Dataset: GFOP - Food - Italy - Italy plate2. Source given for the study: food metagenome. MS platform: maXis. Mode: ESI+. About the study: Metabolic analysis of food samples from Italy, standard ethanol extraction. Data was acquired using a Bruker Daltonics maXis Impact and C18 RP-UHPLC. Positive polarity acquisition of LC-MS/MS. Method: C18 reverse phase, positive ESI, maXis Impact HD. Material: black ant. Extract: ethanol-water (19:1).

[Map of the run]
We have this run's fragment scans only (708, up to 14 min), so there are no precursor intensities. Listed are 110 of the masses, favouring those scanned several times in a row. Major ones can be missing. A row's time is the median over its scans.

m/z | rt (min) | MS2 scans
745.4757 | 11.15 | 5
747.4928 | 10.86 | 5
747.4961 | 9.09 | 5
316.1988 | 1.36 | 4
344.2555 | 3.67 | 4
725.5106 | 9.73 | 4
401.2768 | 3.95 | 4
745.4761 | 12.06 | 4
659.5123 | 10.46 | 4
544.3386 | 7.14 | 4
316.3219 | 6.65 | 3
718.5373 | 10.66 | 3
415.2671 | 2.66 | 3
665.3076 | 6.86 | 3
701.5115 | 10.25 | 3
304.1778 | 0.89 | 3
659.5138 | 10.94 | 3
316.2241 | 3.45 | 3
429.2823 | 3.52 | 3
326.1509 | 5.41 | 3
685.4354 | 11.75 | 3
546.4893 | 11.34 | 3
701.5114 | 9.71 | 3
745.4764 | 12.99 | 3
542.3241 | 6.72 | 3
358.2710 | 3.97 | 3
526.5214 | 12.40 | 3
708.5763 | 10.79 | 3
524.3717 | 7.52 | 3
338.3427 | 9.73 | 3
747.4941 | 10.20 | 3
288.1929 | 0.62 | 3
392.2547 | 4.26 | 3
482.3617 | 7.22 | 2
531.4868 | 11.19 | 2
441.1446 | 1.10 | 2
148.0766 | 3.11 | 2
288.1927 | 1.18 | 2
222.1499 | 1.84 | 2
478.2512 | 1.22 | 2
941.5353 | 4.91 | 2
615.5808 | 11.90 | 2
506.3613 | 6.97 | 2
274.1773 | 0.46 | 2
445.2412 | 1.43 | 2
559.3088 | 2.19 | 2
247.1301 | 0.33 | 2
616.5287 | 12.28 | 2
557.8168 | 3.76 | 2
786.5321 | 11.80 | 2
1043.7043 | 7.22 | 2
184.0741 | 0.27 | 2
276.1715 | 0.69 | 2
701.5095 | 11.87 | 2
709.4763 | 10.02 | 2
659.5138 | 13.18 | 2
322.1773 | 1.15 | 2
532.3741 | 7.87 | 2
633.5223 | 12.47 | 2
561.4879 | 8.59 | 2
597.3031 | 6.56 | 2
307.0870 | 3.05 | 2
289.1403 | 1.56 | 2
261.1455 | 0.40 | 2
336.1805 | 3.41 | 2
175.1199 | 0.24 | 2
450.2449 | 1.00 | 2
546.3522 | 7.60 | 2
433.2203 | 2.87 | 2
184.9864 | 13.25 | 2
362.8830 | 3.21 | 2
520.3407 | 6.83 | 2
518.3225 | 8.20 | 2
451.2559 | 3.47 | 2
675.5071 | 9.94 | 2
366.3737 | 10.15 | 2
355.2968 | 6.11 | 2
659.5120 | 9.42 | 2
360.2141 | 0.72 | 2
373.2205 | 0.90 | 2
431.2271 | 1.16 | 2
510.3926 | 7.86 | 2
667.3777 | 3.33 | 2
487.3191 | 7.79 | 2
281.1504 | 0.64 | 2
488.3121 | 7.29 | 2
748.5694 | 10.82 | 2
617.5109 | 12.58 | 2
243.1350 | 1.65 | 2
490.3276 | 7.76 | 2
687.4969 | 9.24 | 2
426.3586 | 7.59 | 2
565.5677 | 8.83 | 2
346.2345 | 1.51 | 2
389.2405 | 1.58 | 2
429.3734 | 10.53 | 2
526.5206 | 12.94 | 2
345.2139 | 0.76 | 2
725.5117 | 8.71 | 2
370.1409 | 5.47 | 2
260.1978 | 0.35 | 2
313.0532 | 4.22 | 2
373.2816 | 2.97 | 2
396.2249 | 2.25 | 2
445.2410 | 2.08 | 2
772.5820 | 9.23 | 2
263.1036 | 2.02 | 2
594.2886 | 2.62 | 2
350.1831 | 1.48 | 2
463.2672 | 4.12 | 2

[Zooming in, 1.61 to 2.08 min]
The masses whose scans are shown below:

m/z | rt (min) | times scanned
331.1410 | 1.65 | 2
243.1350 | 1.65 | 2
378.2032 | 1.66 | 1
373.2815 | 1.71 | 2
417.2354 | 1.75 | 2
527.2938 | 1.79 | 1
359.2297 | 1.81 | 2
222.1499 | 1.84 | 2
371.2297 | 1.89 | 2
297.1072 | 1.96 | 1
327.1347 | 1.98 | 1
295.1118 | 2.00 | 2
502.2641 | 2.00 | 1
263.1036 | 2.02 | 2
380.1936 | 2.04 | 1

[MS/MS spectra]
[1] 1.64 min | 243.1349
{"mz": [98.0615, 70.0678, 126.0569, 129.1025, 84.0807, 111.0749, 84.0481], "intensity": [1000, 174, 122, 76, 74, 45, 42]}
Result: Ion C11H19N2O4+, likely [M+H]+ of C11H18N2O4; structure open. Confidence 0.96.
Candidates for C11H18N2O4 [M+H]+, with the chance of each:
CC(C)C(NC(=O)CN1CCCC1=O)C(=O)O: 0.08
CC(C)C(NC(=O)C1CCCN1C=O)C(=O)O (in silico): 0.05
none of these: 0.87
Annotated peaks:
84.0807 C5H10N+
98.0615 C5H8NO+
126.0569 C6H8NO2+
129.1025 C6H13N2O+

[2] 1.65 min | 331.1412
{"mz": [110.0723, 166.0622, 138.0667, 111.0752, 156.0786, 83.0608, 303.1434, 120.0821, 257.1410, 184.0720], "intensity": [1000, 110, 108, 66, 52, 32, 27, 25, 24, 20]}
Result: Ion C16H19N4O4+, likely [M+H]+ of C16H18N4O4; structure open. Confidence 0.99.
Candidates for C16H18N4O4 [M+H]+, with the chance of each:
O=CNC(Cc1cnc[nH]1)C(=O)NC(Cc1ccccc1)C(=O)O (in silico): 0.17
none of these: 0.83
Annotated peaks:
110.0723 C5H8N3+
138.0667 C6H8N3O+
156.0786 C6H10N3O2+
166.0622 C7H8N3O2+

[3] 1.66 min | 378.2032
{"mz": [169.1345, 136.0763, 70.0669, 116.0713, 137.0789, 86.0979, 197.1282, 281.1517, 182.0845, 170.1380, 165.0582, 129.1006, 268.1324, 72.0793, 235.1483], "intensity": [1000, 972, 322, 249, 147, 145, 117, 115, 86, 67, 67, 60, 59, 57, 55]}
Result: [M+H]+ of C19H27N3O5; a weak lead is Pro-Val-Tyr, CC(C)C(NC(=O)C1CCCN1)C(=O)NC(Cc1ccc(O)cc1)C(=O)O or something close to it. Confidence 0.65.
Annotated peaks:
86.0979 C5H12N+
116.0713 C5H10NO2+
136.0763 C8H10NO+
169.1345 C9H17N2O+
281.1517 C14H21N2O4+

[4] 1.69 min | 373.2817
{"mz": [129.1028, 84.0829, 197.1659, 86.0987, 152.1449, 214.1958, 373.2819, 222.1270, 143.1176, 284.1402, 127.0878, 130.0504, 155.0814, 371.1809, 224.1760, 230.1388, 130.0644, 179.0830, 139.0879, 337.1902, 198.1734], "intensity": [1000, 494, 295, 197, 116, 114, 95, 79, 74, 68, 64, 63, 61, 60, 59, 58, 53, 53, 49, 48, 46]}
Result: Fragments with one fitting formula: 152.1449 C10H18N+, 130.0504 C5H8NO3+, 127.0878 C6H11N2O+. Formula: undetermined. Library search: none.

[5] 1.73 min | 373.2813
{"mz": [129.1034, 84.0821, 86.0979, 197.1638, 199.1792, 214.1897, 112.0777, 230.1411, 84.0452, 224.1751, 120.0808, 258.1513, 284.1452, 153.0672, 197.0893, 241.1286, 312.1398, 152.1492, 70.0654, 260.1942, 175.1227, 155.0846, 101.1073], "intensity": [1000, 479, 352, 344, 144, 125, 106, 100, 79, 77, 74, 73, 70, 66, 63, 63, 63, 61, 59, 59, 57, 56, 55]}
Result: Fragments with one fitting formula: 153.0672 C7H9N2O2+, 129.1034 C6H13N2O+, 101.1073 C5H13N2+, 86.0979 C5H12N+, 84.0821 C5H10N+, 84.0452 C4H6NO+, 70.0654 C4H8N+. Commonly read as 86.0979 (leucine or isoleucine immonium), 84.0821 (lysine or pipecolate immonium), though other structures fit. Ranked ion formulas (unconfirmed): C18H37N4O4+ 0.12. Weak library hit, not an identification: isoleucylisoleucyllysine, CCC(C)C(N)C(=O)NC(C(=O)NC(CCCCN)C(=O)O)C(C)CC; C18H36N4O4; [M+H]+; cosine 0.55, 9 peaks.

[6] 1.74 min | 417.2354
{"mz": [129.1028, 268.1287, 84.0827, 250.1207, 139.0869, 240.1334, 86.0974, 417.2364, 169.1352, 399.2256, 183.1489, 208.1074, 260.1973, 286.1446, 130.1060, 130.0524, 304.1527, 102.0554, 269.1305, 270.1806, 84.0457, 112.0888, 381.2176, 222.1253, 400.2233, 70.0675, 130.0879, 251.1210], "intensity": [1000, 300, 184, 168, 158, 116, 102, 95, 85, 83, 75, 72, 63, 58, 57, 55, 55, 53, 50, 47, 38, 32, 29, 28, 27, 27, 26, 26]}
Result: Ion C18H33N4O7+, likely [M+H]+ of C18H32N4O7; structure open. Confidence 0.75.
Annotated peaks:
86.0974 C5H12N+
102.0554 C4H8NO2+
129.1028 C6H13N2O+
139.0869 C7H11N2O+
169.1352 C9H17N2O+
250.1207 C14H18O4+•
304.1527 C12H22N3O6+
399.2256 C18H31N4O6+
417.2364 C18H33N4O7+ precursor

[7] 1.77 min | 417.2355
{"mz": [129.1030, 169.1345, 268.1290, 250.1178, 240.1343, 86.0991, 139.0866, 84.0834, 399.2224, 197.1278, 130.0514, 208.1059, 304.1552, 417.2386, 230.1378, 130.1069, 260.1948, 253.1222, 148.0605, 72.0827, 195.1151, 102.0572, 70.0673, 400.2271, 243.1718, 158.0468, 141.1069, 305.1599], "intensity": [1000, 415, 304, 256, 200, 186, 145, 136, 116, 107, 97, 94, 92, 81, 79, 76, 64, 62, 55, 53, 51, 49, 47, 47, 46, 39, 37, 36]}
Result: Ion C18H33N4O7+, likely [M+H]+ of C18H32N4O7; structure open. Confidence 0.75.
Annotated peaks:
129.1030 C6H13N2O+
130.0514 C5H8NO3+
139.0866 C7H11N2O+
169.1345 C9H17N2O+
195.1151 C10H15N2O2+
243.1718 C12H23N2O3+
417.2386 C18H33N4O7+ precursor

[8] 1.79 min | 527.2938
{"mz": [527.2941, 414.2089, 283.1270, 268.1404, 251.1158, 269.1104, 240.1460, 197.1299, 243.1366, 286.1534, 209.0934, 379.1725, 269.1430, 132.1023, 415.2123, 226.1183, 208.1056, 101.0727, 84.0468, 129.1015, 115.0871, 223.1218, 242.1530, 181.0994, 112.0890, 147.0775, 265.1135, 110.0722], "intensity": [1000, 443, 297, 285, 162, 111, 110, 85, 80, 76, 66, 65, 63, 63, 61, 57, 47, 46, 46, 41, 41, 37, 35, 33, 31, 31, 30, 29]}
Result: Fragments with one fitting formula: 147.0775 C5H11N2O3+, 115.0871 C5H11N2O+. Formula: undetermined. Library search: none.

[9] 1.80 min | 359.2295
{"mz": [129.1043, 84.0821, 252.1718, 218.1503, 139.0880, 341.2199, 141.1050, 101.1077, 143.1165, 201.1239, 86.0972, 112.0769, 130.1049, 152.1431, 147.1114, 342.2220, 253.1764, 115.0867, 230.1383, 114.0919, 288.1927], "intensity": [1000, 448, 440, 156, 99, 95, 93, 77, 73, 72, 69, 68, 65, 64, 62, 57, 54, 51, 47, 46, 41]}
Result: Ion C16H31N4O5+, likely [M+H]+ of C16H30N4O5; structure open.

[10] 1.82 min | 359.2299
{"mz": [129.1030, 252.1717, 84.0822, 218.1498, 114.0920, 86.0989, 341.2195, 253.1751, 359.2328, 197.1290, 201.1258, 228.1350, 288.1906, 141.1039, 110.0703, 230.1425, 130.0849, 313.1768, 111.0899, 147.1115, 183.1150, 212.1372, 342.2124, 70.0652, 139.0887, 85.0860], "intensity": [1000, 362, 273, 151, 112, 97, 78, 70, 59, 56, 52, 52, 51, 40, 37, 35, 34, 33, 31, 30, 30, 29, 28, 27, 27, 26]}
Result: Ion C16H31N4O5+, likely [M+H]+ of C16H30N4O5; structure open. Confidence 0.90.
Annotated peaks:
84.0822 C5H10N+
114.0920 C6H12NO+
129.1030 C6H13N2O+
197.1290 C10H17N2O2+
201.1258 C9H17N2O3+
228.1350 C10H18N3O3+
252.1717 C13H22N3O2+
341.2195 C16H29N4O4+
359.2328 C16H31N4O5+ precursor

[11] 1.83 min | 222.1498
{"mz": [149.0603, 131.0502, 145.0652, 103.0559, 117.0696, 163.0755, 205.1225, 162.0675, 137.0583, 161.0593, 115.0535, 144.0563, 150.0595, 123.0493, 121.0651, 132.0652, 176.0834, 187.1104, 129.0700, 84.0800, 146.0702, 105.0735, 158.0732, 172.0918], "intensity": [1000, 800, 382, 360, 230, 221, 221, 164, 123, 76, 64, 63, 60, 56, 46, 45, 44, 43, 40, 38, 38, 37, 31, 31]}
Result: Ranked ion formulas (unconfirmed): C13H20NO2+ 0.38. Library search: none.

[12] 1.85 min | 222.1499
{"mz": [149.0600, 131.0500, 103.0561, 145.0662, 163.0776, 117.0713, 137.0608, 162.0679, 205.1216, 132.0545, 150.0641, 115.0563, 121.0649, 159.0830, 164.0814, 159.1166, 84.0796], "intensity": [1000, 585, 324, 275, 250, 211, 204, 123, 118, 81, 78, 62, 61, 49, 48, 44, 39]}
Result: Losses from the precursor: C3H9N to 163.0776. Fragments with one fitting formula: 117.0713 C9H9+. Formula: undetermined. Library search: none.

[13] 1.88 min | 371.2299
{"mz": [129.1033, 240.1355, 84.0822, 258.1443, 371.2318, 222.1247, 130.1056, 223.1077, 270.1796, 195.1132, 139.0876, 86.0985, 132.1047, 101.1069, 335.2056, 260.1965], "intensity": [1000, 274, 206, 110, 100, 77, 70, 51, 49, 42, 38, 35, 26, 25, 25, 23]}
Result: Ion formula C17H31N4O5+; adduct and structure open. Confidence 1.00.
Candidates, with the chance of each:
Glu-Lys-Leu, CC(C)CC(NC(=O)C(CCCCN)NC(=O)C(N)CCC(=O)O)C(=O)O as [M+H-H2O]+: 0.06
CC(C)CC(NC(=O)C(CCCCN)NC(=O)C1CCC(=O)N1)C(=O)O as [M+H]+ (in silico): 0.04
Glu-Lys-Ile, CCC(C)C(NC(=O)C(CCCCN)NC(=O)C(N)CCC(=O)O)C(=O)O as [M+H-H2O]+: 0.04
none of these: 0.86
Annotated peaks:
84.0822 C5H10N+
129.1033 C6H13N2O+
222.1247 C11H16N3O2+
240.1355 C11H18N3O3+
371.2318 C17H31N4O5+ precursor

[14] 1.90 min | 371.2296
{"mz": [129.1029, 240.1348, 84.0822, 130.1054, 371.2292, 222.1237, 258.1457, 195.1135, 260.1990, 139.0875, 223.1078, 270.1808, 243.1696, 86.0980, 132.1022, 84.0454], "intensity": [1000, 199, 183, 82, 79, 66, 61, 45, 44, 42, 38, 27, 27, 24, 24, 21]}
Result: Ion formula C17H31N4O5+; adduct and structure open. Confidence 1.00.
Candidates, with the chance of each:
Glu-Lys-Leu, CC(C)CC(NC(=O)C(CCCCN)NC(=O)C(N)CCC(=O)O)C(=O)O as [M+H-H2O]+: 0.06
CC(C)CC(NC(=O)C(CCCCN)NC(=O)C1CCC(=O)N1)C(=O)O as [M+H]+ (in silico): 0.04
Glu-Lys-Ile, CCC(C)C(NC(=O)C(CCCCN)NC(=O)C(N)CCC(=O)O)C(=O)O as [M+H-H2O]+: 0.04
none of these: 0.86
Annotated peaks:
84.0822 C5H10N+
129.1029 C6H13N2O+
139.0875 C7H11N2O+
195.1135 C10H15N2O2+
240.1348 C11H18N3O3+
258.1457 C11H20N3O4+
260.1990 C12H26N3O3+
371.2292 C17H31N4O5+ precursor

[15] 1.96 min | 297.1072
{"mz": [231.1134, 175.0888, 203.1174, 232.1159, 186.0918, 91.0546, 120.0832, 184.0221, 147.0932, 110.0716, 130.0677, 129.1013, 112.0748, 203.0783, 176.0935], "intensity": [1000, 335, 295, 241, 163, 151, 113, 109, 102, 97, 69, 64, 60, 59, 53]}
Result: Fragments with one fitting formula: 147.0932 C9H11N2+, 110.0716 C5H8N3+, 91.0546 C7H7+. Commonly read as 91.0546 (benzyl or tropylium), though other structures fit. Formula: undetermined. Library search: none.

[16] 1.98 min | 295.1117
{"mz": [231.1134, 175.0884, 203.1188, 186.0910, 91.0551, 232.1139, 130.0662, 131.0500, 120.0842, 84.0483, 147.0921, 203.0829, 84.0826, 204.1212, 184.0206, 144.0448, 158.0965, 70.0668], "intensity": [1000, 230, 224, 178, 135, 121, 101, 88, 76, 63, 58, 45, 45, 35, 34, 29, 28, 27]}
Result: Ion C14H19N2O3S+, likely [M+H]+ of C14H18N2O3S; structure open. Confidence 0.92.
Annotated peaks:
91.0551 C7H7+
120.0842 C5H14NS+
130.0662 C9H8N+
131.0500 C9H7O+
147.0921 C9H11N2+
175.0884 C10H11N2O+
203.0829 C11H11N2O2+
203.1188 C12H15N2O+
231.1134 C13H15N2O2+

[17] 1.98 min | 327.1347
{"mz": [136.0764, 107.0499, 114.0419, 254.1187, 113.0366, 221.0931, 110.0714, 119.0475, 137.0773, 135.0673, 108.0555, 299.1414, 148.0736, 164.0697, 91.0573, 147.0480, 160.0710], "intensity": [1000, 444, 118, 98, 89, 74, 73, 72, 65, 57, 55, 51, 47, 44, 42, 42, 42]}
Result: Fragments with one fitting formula: 110.0714 C5H8N3+, 107.0499 C7H7O+. Formula: undetermined. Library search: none.

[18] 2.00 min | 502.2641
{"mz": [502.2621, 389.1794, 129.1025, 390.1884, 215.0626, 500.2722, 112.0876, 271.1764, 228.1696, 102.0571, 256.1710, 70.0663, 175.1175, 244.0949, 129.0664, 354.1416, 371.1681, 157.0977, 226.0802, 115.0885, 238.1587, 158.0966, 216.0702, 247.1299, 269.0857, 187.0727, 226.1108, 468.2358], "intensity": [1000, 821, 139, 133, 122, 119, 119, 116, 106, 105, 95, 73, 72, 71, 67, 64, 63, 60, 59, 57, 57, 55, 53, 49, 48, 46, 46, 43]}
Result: Fragments with one fitting formula: 129.0664 C5H9N2O2+, 112.0876 C5H10N3+, 70.0663 C4H8N+. Formula: undetermined. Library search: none.

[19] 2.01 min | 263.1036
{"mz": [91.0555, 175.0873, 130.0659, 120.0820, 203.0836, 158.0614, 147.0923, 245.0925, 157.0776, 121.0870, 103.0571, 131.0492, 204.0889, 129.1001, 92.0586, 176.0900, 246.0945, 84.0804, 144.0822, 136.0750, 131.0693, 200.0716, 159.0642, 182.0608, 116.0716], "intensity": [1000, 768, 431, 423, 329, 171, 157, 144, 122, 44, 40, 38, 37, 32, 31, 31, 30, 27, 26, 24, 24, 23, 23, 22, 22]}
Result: [M+H]+ of C13H14N2O4; probably O=C(O)CC1NC(=O)C(Cc2ccccc2)NC1=O or a near isomer. Confidence 0.71.
Annotated peaks:
91.0555 C7H7+
120.0820 C8H10N+
130.0659 C9H8N+
147.0923 C9H11N2+
157.0776 C10H9N2+
158.0614 C10H8NO+
175.0873 C10H11N2O+
203.0836 C11H11N2O2+

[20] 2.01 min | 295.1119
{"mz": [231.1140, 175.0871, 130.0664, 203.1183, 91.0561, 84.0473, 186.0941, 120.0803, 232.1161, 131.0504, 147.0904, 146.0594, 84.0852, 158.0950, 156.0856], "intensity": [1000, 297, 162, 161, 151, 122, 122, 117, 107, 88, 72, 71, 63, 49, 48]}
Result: Ion C14H19N2O3S+, likely [M+H]+ of C14H18N2O3S; structure open. Confidence 0.92.
Annotated peaks:
130.0664 C9H8N+
131.0504 C9H7O+
156.0856 C8H14NS+
175.0871 C10H11N2O+
231.1140 C13H15N2O2+

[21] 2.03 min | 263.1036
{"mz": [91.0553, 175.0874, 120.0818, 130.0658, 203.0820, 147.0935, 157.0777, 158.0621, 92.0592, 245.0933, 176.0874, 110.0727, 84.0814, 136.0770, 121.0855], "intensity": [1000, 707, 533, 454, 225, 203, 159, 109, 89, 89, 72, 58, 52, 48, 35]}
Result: [M+H]+ of C13H14N2O4; probably O=C(O)CC1NC(=O)C(Cc2ccccc2)NC1=O or a near isomer. Confidence 0.71.
Annotated peaks:
84.0814 C5H10N+
91.0553 C7H7+
120.0818 C8H10N+
130.0658 C9H8N+
136.0770 C8H10NO+
147.0935 C9H11N2+
157.0777 C10H9N2+
158.0621 C10H8NO+
175.0874 C10H11N2O+
203.0820 C11H11N2O2+
245.0933 C13H13N2O3+

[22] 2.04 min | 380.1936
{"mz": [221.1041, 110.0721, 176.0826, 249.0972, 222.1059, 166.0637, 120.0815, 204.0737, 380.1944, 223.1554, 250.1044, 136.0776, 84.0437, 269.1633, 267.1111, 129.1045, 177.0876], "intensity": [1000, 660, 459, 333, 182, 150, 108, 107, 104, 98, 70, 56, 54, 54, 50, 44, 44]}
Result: Best ion formula, uncertain: C17H26N5O5+. Confidence 0.80.
Annotated peaks:
110.0721 C5H8N3+
120.0815 C8H10N+
136.0776 C8H10NO+
166.0637 C9H10O3+•
176.0826 C9H10N3O+
204.0737 C5H10N5O4+
221.1041 C10H13N4O2+
267.1111 C11H15N4O4+
269.1633 C12H21N4O3+
380.1944 C17H26N5O5+ precursor

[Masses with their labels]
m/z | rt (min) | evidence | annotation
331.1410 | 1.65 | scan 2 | probably C16H18N4O4 [M+H]+
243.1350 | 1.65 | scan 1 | probably C11H18N2O4 [M+H]+
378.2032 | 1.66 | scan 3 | tentatively Pro-Val-Tyr or an isomer, C19H27N3O5 [M+H]+
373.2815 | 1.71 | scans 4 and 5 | no label
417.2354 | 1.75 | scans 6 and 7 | probably C18H32N4O7 [M+H]+
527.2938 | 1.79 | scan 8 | no label
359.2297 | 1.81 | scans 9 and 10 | probably C16H30N4O5 [M+H]+
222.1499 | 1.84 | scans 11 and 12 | no label
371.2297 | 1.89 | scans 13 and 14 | C17H31N4O5+
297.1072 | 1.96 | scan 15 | no label
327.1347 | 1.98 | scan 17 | no label
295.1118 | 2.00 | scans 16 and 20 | probably C14H18N2O3S [M+H]+
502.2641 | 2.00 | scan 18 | no label
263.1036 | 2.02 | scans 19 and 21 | likely O=C(O)CC1NC(=O)C(Cc2ccccc2)NC1=O or an isomer, C13H14N2O4 [M+H]+
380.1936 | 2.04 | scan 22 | tentatively C17H26N5O5+